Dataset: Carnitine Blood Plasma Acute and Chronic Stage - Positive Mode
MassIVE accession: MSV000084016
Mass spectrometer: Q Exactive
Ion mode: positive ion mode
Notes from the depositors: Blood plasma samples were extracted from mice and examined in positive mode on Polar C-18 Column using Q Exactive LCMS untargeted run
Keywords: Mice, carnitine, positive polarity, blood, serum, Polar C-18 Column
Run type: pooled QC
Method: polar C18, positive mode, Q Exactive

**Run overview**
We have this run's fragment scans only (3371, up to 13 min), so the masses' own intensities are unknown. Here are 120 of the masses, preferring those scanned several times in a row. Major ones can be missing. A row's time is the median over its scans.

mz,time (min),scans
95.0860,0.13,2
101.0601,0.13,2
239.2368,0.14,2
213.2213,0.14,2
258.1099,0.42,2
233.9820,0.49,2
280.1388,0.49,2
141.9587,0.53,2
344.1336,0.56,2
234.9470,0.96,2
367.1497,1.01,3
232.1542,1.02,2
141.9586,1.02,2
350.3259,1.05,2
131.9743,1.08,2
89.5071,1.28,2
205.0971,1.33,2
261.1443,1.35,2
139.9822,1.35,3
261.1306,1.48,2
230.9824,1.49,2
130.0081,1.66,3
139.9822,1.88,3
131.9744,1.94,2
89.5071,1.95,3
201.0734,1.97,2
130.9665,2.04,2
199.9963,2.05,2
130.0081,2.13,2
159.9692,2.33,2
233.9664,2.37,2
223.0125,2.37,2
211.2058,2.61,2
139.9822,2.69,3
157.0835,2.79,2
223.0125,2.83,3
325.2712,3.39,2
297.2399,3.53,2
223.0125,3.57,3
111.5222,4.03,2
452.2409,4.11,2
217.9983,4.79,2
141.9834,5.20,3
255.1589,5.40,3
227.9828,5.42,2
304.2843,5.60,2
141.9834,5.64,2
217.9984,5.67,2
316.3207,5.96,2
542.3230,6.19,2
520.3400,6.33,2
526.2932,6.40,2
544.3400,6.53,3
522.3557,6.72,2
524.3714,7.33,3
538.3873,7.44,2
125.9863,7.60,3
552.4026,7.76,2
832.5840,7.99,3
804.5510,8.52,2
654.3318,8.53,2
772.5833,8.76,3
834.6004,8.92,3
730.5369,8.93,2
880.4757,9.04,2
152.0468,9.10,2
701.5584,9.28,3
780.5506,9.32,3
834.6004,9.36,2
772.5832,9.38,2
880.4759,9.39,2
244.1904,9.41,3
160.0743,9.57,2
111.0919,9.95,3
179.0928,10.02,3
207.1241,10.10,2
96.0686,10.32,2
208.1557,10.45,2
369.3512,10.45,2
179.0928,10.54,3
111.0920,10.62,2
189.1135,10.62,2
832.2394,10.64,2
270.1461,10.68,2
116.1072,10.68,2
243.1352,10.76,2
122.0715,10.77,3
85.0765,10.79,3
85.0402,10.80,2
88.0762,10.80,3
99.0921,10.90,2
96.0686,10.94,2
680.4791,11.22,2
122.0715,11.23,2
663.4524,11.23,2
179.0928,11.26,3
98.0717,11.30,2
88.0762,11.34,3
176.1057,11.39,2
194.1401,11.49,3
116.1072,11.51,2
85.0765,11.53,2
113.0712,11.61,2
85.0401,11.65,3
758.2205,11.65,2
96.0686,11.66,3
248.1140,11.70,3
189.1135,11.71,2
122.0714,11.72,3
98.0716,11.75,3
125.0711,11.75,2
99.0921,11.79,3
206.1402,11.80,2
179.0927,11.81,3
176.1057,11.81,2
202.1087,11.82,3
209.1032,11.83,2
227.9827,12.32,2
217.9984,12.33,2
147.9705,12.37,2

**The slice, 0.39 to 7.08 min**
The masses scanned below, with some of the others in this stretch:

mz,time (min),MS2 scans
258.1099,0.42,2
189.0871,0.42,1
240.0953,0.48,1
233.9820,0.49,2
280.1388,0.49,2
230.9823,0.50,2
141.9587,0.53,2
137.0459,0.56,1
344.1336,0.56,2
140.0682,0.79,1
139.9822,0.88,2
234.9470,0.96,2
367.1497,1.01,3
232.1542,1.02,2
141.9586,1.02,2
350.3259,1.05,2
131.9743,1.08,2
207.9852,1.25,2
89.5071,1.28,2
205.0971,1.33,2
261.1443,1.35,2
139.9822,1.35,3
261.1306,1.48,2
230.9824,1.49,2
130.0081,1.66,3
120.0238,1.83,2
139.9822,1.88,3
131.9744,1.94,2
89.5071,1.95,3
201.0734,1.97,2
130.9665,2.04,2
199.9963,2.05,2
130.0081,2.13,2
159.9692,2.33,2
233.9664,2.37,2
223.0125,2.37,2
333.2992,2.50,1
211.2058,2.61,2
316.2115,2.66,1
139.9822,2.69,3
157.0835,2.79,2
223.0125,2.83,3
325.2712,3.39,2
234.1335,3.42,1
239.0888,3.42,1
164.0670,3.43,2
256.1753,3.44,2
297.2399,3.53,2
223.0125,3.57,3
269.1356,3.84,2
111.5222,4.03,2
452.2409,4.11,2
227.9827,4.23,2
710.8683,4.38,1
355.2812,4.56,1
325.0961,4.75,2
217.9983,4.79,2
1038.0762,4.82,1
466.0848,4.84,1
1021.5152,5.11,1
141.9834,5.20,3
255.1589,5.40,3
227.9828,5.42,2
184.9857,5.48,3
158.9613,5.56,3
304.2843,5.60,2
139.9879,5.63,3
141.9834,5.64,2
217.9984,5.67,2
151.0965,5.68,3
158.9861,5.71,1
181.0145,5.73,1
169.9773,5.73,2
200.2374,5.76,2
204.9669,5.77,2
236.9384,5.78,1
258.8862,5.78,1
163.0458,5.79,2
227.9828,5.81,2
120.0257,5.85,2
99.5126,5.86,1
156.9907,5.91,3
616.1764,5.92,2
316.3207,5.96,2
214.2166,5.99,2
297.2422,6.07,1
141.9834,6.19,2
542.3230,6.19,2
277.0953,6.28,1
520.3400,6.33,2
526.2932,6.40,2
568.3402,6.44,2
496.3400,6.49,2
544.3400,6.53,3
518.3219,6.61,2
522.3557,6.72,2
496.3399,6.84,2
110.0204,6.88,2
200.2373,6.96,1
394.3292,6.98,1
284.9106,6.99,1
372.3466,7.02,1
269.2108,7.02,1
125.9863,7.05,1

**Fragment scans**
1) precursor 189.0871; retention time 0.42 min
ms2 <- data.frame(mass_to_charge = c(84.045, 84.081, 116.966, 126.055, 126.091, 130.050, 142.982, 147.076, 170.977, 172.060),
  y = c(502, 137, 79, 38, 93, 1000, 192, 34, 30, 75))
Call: Likely Aceglutamide, CC(=O)NC(CCC(N)=O)C(=O)O (C7H12N2O4, [M+H]+).
Peaks: 84.045 C4H6NO+; 84.081 C5H10N+; 130.050 C5H8NO3+ loss of C2H5NO; 172.060 C7H10NO4+ loss of NH3
Ranked candidates for C7H12N2O4 [M+H]+: Aceglutamide, CC(=O)NC(CCC(N)=O)C(=O)O, p=76%; not listed, p=24%

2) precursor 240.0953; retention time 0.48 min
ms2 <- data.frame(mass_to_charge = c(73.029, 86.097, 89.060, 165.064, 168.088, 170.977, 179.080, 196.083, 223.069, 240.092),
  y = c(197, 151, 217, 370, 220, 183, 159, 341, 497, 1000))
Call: Mass differences fit NH3 to 223.069, C2H5NO2 to 165.064. Tentative formulas, best first: C8H15N3NaO4+, score 0.61. Top candidate: [M+Na]+ of C8H15N3O4. Under C8H15N3NaO4+: peaks explained: 223.069 C8H12N2NaO4+, 179.080 C7H12N2NaO2+, 165.064 C6H10N2NaO2+, 89.060 C4H9O2+, 86.097 C5H12N+, 73.029 C3H5O2+. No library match.

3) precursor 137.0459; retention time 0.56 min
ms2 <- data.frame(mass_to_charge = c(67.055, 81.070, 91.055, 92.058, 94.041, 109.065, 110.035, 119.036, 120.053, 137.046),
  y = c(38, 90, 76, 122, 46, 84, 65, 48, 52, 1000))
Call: Ion formula C5H5N4O+; adduct and structure open.

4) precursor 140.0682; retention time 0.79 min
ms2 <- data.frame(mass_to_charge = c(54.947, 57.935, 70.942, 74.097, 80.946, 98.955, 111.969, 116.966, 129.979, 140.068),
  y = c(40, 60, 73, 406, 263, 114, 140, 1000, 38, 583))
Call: Likely inorganic or metal-containing ion.

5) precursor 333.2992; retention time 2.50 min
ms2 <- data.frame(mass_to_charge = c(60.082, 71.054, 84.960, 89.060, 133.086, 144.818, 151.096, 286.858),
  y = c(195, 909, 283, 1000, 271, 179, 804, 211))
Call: Tentative composition C19H41O4+.
Peaks: 151.096 C6H15O4+

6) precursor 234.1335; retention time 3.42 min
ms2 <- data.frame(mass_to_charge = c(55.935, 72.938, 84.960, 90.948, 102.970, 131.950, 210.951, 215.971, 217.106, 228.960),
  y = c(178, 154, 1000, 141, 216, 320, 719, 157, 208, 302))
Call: Tentative composition C10H20NO5+. Some main peaks are unassigned, so the spectrum may be mixed.

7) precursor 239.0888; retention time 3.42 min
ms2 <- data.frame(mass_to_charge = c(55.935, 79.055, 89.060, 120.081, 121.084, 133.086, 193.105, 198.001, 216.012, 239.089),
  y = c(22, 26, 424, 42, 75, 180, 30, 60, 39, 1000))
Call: [M+Na]+ of C10H16O5; best candidate, uncertain: Lactone G (AA-DEG), O=C1CCCCC(=O)OCCOCCO1. This ion alone may not settle the call.
Peaks: 79.055 C6H7+; 89.060 C4H9O2+; 133.086 C6H13O3+; 239.089 C10H16NaO5+ precursor

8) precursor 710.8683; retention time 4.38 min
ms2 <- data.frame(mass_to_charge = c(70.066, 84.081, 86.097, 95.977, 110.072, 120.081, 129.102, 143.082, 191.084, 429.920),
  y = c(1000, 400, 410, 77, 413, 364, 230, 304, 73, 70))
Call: Low-mass fragments fit 143.082 C6H11N2O2+, 120.081 C8H10N+, 110.072 C5H8N3+, 86.097 C5H12N+, 84.081 C5H10N+, 70.066 C4H8N+. Possible markers: 120.081 (phenylalanine immonium), 110.072 (histidine immonium), 86.097 (leucine or isoleucine immonium). No formula scored well. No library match.

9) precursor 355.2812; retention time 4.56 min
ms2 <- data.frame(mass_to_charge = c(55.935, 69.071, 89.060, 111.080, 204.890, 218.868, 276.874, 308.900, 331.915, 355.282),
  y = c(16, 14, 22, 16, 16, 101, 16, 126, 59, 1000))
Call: Low-mass fragments fit 89.060 C4H9O2+, 69.071 C5H9+. Possible markers: 89.060 (polyethylene glycol unit). No formula scored well. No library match.

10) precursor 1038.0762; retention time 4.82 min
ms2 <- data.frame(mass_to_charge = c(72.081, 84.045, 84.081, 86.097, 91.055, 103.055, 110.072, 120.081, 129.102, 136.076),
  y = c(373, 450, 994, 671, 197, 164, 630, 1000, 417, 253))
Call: Low-mass fragments fit 120.081 C8H10N+, 110.072 C5H8N3+, 103.055 C8H7+, 91.055 C7H7+, 86.097 C5H12N+, 84.081 C5H10N+, 84.045 C4H6NO+, 72.081 C4H10N+. Possible markers: 120.081 (phenylalanine immonium), 110.072 (histidine immonium), 91.055 (benzyl or tropylium). No formula scored well. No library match.

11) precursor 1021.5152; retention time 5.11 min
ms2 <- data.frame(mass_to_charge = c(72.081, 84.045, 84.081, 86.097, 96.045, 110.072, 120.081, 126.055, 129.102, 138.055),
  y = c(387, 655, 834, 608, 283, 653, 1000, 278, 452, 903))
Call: Low-mass fragments fit 120.081 C8H10N+, 110.072 C5H8N3+, 96.045 C5H6NO+, 86.097 C5H12N+, 84.081 C5H10N+, 84.045 C4H6NO+, 72.081 C4H10N+. Possible markers: 120.081 (phenylalanine immonium), 110.072 (histidine immonium), 86.097 (leucine or isoleucine immonium). No formula scored well. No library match.

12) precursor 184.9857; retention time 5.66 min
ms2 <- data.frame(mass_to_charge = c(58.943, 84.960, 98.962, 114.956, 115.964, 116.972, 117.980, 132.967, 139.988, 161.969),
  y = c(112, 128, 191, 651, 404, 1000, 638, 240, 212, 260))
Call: Likely inorganic or metal-containing ion.

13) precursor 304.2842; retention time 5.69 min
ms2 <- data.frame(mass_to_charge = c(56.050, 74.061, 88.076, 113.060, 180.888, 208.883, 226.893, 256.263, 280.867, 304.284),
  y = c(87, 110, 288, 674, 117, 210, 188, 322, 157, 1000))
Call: Tentatively N,N-bis(2-hydroxyethyl)tridecan-1-amine oxide, CCCCCCCCCCCCC[N+]([O-])(CCO)CCO or a related isomer (C17H37NO3, [M+H]+).
Peaks: 56.050 C3H6N+; 74.061 C3H8NO+; 88.076 C4H10NO+; 113.060 C6H9O2+; 256.263 C16H34NO+ loss of CH4O2; 304.284 C17H38NO3+ precursor

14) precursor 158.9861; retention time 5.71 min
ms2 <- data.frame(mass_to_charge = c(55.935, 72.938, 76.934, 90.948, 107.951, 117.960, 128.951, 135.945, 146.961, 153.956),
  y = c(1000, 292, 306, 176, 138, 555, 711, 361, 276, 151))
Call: Likely inorganic or metal-containing ion.

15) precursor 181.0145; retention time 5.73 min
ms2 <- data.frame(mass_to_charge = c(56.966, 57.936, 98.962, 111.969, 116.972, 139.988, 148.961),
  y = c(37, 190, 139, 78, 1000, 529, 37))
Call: Likely inorganic or metal-containing ion.

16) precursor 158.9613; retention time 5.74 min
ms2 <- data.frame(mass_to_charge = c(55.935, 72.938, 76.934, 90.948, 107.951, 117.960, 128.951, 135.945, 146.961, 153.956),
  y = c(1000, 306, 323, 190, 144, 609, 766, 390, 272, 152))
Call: Likely salt cluster ion.

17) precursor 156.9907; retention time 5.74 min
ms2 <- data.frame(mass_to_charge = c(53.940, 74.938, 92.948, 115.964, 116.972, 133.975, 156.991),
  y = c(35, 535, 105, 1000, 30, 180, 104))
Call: Likely inorganic or metal-containing ion.

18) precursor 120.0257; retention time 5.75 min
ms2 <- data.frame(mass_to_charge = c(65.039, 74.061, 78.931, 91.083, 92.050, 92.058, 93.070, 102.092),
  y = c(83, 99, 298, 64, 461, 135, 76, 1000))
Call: No formula scored well. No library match.

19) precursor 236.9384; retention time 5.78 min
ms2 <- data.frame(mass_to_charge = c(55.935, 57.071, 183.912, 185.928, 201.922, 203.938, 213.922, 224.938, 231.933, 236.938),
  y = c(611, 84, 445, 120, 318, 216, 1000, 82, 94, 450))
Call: Likely inorganic or metal-containing ion.

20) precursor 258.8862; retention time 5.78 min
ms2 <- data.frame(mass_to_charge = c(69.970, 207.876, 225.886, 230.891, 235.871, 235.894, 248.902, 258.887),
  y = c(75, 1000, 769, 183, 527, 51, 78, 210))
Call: Reads as iron adduct ion (Fe2C4H5NO5+).

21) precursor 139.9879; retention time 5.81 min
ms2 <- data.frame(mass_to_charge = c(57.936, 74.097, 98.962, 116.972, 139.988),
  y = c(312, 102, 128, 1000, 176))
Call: Likely inorganic or metal-containing ion. A better scan would help confirm this.

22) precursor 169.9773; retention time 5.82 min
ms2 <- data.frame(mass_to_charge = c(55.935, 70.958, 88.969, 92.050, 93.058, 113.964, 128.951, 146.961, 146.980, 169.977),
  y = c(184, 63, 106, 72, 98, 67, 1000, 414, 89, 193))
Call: Likely inorganic or metal-containing ion.

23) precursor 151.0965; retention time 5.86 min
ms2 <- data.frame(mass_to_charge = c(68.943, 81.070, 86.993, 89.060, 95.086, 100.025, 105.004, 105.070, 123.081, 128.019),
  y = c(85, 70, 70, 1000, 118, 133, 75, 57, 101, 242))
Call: Likely Triethylene glycol, OCCOCCOCCO (C6H14O4, [M+H]+).
Peaks: 89.060 C4H9O2+ (*CCOCCO)
Ranked candidates for C6H14O4 [M+H]+: Triethylene glycol, OCCOCCOCCO, p=79%; not listed, p=21%

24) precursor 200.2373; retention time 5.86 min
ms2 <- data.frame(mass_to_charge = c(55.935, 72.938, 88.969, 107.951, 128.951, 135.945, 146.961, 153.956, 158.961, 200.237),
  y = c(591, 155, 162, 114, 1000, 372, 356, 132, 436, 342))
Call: Tentative composition C13H30N+. This spectrum alone may not be enough to confirm it. Some main peaks are unassigned, so the spectrum may be mixed.

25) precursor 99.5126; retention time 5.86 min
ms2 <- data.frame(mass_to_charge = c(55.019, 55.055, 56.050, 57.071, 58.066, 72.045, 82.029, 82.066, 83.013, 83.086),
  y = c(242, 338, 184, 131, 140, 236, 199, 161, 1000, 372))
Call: No formula scored well. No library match.

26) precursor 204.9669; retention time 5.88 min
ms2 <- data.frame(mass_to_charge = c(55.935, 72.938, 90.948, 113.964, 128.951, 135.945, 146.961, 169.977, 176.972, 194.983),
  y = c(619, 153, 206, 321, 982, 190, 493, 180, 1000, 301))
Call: Likely inorganic or metal-containing ion.

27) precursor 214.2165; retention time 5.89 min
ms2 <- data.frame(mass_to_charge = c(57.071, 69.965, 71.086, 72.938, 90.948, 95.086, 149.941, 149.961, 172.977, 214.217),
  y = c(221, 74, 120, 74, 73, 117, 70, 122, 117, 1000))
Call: C13H28NO+; most likely C13H27NO as [M+H]+. No structure assigned.

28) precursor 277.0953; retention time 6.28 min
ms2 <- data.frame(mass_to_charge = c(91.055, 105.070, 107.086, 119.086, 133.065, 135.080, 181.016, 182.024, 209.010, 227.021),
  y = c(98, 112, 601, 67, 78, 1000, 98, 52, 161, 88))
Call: Low-mass fragments fit 119.086 C9H11+, 107.086 C8H11+, 105.070 C8H9+, 91.055 C7H7+. No formula scored well. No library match.

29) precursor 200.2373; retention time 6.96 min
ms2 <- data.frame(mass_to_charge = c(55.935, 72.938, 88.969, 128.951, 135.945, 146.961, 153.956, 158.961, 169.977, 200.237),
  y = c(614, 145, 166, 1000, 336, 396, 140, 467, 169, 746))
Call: Tentative composition C13H30N+. This spectrum alone may not be enough to confirm it. Some main peaks are unassigned, so the spectrum may be mixed.

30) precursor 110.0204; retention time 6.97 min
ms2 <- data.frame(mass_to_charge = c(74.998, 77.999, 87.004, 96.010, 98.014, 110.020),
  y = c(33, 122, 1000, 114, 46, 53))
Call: Likely inorganic or metal-containing ion. A better scan would help confirm this.

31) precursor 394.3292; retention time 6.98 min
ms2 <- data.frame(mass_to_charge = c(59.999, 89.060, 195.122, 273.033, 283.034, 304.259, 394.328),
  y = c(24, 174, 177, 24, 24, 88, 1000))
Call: Ion formula C22H45NNaO3+; adduct and structure open. This ion alone may not settle the call.

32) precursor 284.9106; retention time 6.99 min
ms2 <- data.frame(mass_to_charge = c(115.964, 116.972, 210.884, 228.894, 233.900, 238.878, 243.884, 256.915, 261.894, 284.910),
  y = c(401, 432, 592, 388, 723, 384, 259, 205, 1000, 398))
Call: Likely inorganic or metal-containing ion.

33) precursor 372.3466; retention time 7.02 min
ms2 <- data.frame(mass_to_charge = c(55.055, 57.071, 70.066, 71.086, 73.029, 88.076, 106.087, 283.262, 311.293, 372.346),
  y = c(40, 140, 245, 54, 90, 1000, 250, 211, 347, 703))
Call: C22H46NO3+; most likely C22H45NO3 as [M+H]+. No structure assigned. Class: Fatty Acyls.
Peaks: 55.055 C4H7+; 57.071 C4H9+; 70.066 C4H8N+; 71.086 C5H11+; 73.029 C3H5O2+; 88.076 C4H10NO+; 106.087 C4H12NO2+; 372.346 C22H46NO3+ precursor

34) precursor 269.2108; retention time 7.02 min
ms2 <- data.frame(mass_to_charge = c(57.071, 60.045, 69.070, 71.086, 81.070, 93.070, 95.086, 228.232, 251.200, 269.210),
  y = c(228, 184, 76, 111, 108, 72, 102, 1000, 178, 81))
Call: Tentative composition C16H29O3+. Some main peaks are unassigned, so the spectrum may be mixed.

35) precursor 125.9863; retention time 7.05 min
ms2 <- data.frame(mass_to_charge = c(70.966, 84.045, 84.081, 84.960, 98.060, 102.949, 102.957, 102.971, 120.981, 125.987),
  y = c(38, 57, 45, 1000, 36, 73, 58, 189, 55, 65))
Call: Reads as calcium adduct ion (CaC3H4NO2+).

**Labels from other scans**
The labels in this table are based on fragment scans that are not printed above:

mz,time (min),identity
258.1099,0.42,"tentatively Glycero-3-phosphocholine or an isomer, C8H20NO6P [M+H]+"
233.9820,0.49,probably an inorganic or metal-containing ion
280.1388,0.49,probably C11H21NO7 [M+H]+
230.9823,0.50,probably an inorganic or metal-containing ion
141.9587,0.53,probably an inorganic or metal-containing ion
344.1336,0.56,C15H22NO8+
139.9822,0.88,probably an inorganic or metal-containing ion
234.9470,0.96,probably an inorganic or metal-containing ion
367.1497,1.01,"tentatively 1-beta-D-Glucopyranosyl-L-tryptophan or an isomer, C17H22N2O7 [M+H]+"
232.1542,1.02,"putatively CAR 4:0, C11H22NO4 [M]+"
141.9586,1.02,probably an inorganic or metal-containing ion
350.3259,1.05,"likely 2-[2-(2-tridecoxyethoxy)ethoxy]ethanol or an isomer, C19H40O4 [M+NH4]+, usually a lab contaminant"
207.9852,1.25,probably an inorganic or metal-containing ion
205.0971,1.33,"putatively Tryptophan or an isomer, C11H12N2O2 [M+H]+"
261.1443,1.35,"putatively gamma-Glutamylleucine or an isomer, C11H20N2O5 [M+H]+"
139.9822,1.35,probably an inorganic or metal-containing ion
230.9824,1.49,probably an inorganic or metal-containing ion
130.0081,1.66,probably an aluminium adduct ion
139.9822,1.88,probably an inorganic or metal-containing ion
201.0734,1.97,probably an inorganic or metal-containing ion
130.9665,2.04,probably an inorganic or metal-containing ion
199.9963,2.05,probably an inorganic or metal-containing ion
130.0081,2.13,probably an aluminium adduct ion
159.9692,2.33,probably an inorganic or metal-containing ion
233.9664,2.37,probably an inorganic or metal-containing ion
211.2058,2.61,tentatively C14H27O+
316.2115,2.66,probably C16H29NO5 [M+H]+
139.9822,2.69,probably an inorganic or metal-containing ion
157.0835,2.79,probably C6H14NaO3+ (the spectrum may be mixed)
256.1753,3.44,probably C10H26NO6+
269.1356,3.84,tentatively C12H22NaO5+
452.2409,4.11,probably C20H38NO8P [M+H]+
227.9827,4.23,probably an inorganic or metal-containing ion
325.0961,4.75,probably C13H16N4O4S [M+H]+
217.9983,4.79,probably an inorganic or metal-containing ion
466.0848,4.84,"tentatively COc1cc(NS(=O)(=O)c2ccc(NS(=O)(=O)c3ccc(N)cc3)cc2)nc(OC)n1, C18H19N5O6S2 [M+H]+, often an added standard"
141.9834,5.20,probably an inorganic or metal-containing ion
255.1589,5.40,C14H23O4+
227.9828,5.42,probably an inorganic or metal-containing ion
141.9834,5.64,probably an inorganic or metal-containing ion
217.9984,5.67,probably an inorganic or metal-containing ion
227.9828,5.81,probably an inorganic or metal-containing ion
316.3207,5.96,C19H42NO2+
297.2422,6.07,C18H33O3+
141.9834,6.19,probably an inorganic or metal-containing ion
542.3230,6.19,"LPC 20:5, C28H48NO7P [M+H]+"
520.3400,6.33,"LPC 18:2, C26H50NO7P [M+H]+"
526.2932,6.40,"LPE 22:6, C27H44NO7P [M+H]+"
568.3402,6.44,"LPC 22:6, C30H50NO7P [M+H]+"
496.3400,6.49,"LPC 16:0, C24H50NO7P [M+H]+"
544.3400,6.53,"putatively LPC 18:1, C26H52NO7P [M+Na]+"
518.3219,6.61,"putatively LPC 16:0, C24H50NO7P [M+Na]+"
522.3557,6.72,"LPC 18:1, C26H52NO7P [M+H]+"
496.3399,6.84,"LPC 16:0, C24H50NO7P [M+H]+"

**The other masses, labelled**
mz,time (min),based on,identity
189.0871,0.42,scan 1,"likely Aceglutamide, C7H12N2O4 [M+H]+"
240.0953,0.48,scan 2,unlabelled
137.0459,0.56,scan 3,probably C5H5N4O+
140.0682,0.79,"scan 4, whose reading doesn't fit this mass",unlabelled
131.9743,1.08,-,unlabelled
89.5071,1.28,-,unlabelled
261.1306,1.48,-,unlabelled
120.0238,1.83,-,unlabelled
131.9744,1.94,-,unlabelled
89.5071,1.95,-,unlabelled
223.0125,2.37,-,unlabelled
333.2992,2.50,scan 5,tentatively C19H41O4+
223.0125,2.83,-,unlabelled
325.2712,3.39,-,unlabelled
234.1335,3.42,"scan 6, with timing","probably [M+NH4]+ of the molecule that gives 239.0888 (tentatively Lactone G (AA-DEG)), usually a lab contaminant"
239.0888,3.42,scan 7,"tentatively Lactone G (AA-DEG), C10H16O5 [M+Na]+, usually a lab contaminant"
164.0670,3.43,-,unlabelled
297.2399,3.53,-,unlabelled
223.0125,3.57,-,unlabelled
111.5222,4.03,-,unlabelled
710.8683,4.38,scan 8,unlabelled
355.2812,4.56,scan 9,unlabelled
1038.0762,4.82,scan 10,unlabelled
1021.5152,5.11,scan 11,unlabelled
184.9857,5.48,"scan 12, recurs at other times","probably an inorganic or metal-containing ion (perhaps background, or a peak's tail)"
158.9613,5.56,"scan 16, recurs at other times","probably a salt cluster ion (perhaps background, or a peak's tail)"
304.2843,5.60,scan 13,"tentatively N,N-bis(2-hydroxyethyl)tridecan-1-amine oxide or an isomer, C17H37NO3 [M+H]+, usually a lab contaminant"
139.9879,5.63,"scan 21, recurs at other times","probably an inorganic or metal-containing ion (perhaps background, or a peak's tail)"
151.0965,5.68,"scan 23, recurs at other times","likely Triethylene glycol, C6H14O4 [M+H]+, usually a lab contaminant (perhaps background, or a peak's tail)"
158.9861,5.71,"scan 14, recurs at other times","probably an inorganic or metal-containing ion (perhaps background, or a peak's tail)"
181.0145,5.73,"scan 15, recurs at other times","probably an inorganic or metal-containing ion (perhaps background, or a peak's tail)"
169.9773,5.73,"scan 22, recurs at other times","probably an inorganic or metal-containing ion (perhaps background, or a peak's tail)"
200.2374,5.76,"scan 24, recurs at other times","tentatively C13H30N+ (the spectrum may be mixed) (perhaps background, or a peak's tail)"
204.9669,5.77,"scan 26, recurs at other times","probably an inorganic or metal-containing ion (perhaps background, or a peak's tail)"
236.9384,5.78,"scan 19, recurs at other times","probably an inorganic or metal-containing ion (perhaps background, or a peak's tail)"
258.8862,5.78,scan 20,probably an iron adduct ion
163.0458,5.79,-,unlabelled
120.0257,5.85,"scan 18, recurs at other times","unlabelled (perhaps background, or a peak's tail)"
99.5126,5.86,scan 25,unlabelled
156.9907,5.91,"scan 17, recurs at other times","probably an inorganic or metal-containing ion (perhaps background, or a peak's tail)"
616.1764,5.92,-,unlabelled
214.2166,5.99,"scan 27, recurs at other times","probably C13H27NO [M+H]+ (perhaps background, or a peak's tail)"
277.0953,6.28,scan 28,unlabelled
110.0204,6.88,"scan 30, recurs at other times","probably an inorganic or metal-containing ion (perhaps background, or a peak's tail)"
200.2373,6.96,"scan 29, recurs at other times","tentatively C13H30N+ (the spectrum may be mixed) (perhaps background, or a peak's tail)"
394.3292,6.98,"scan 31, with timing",probably [M+Na]+ of the molecule that gives 372.3466 (C22H45NO3)
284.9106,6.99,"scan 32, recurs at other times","probably an inorganic or metal-containing ion (perhaps background, or a peak's tail)"
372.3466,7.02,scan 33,probably C22H45NO3 [M+H]+
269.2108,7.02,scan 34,tentatively C16H29O3+ (the spectrum may be mixed)
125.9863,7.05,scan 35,probably a calcium adduct ion

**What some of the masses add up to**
- At 3.42 min, 2 masses probably come from one molecule, tentatively Lactone G (AA-DEG) (C10H16O5), usually a lab contaminant: 239.0888 [M+Na]+ and 234.1335 [M+NH4]+.
- At 7.02 min, 2 masses probably come from one molecule, C22H45NO3: 372.3466 [M+H]+ and 394.3292 [M+Na]+.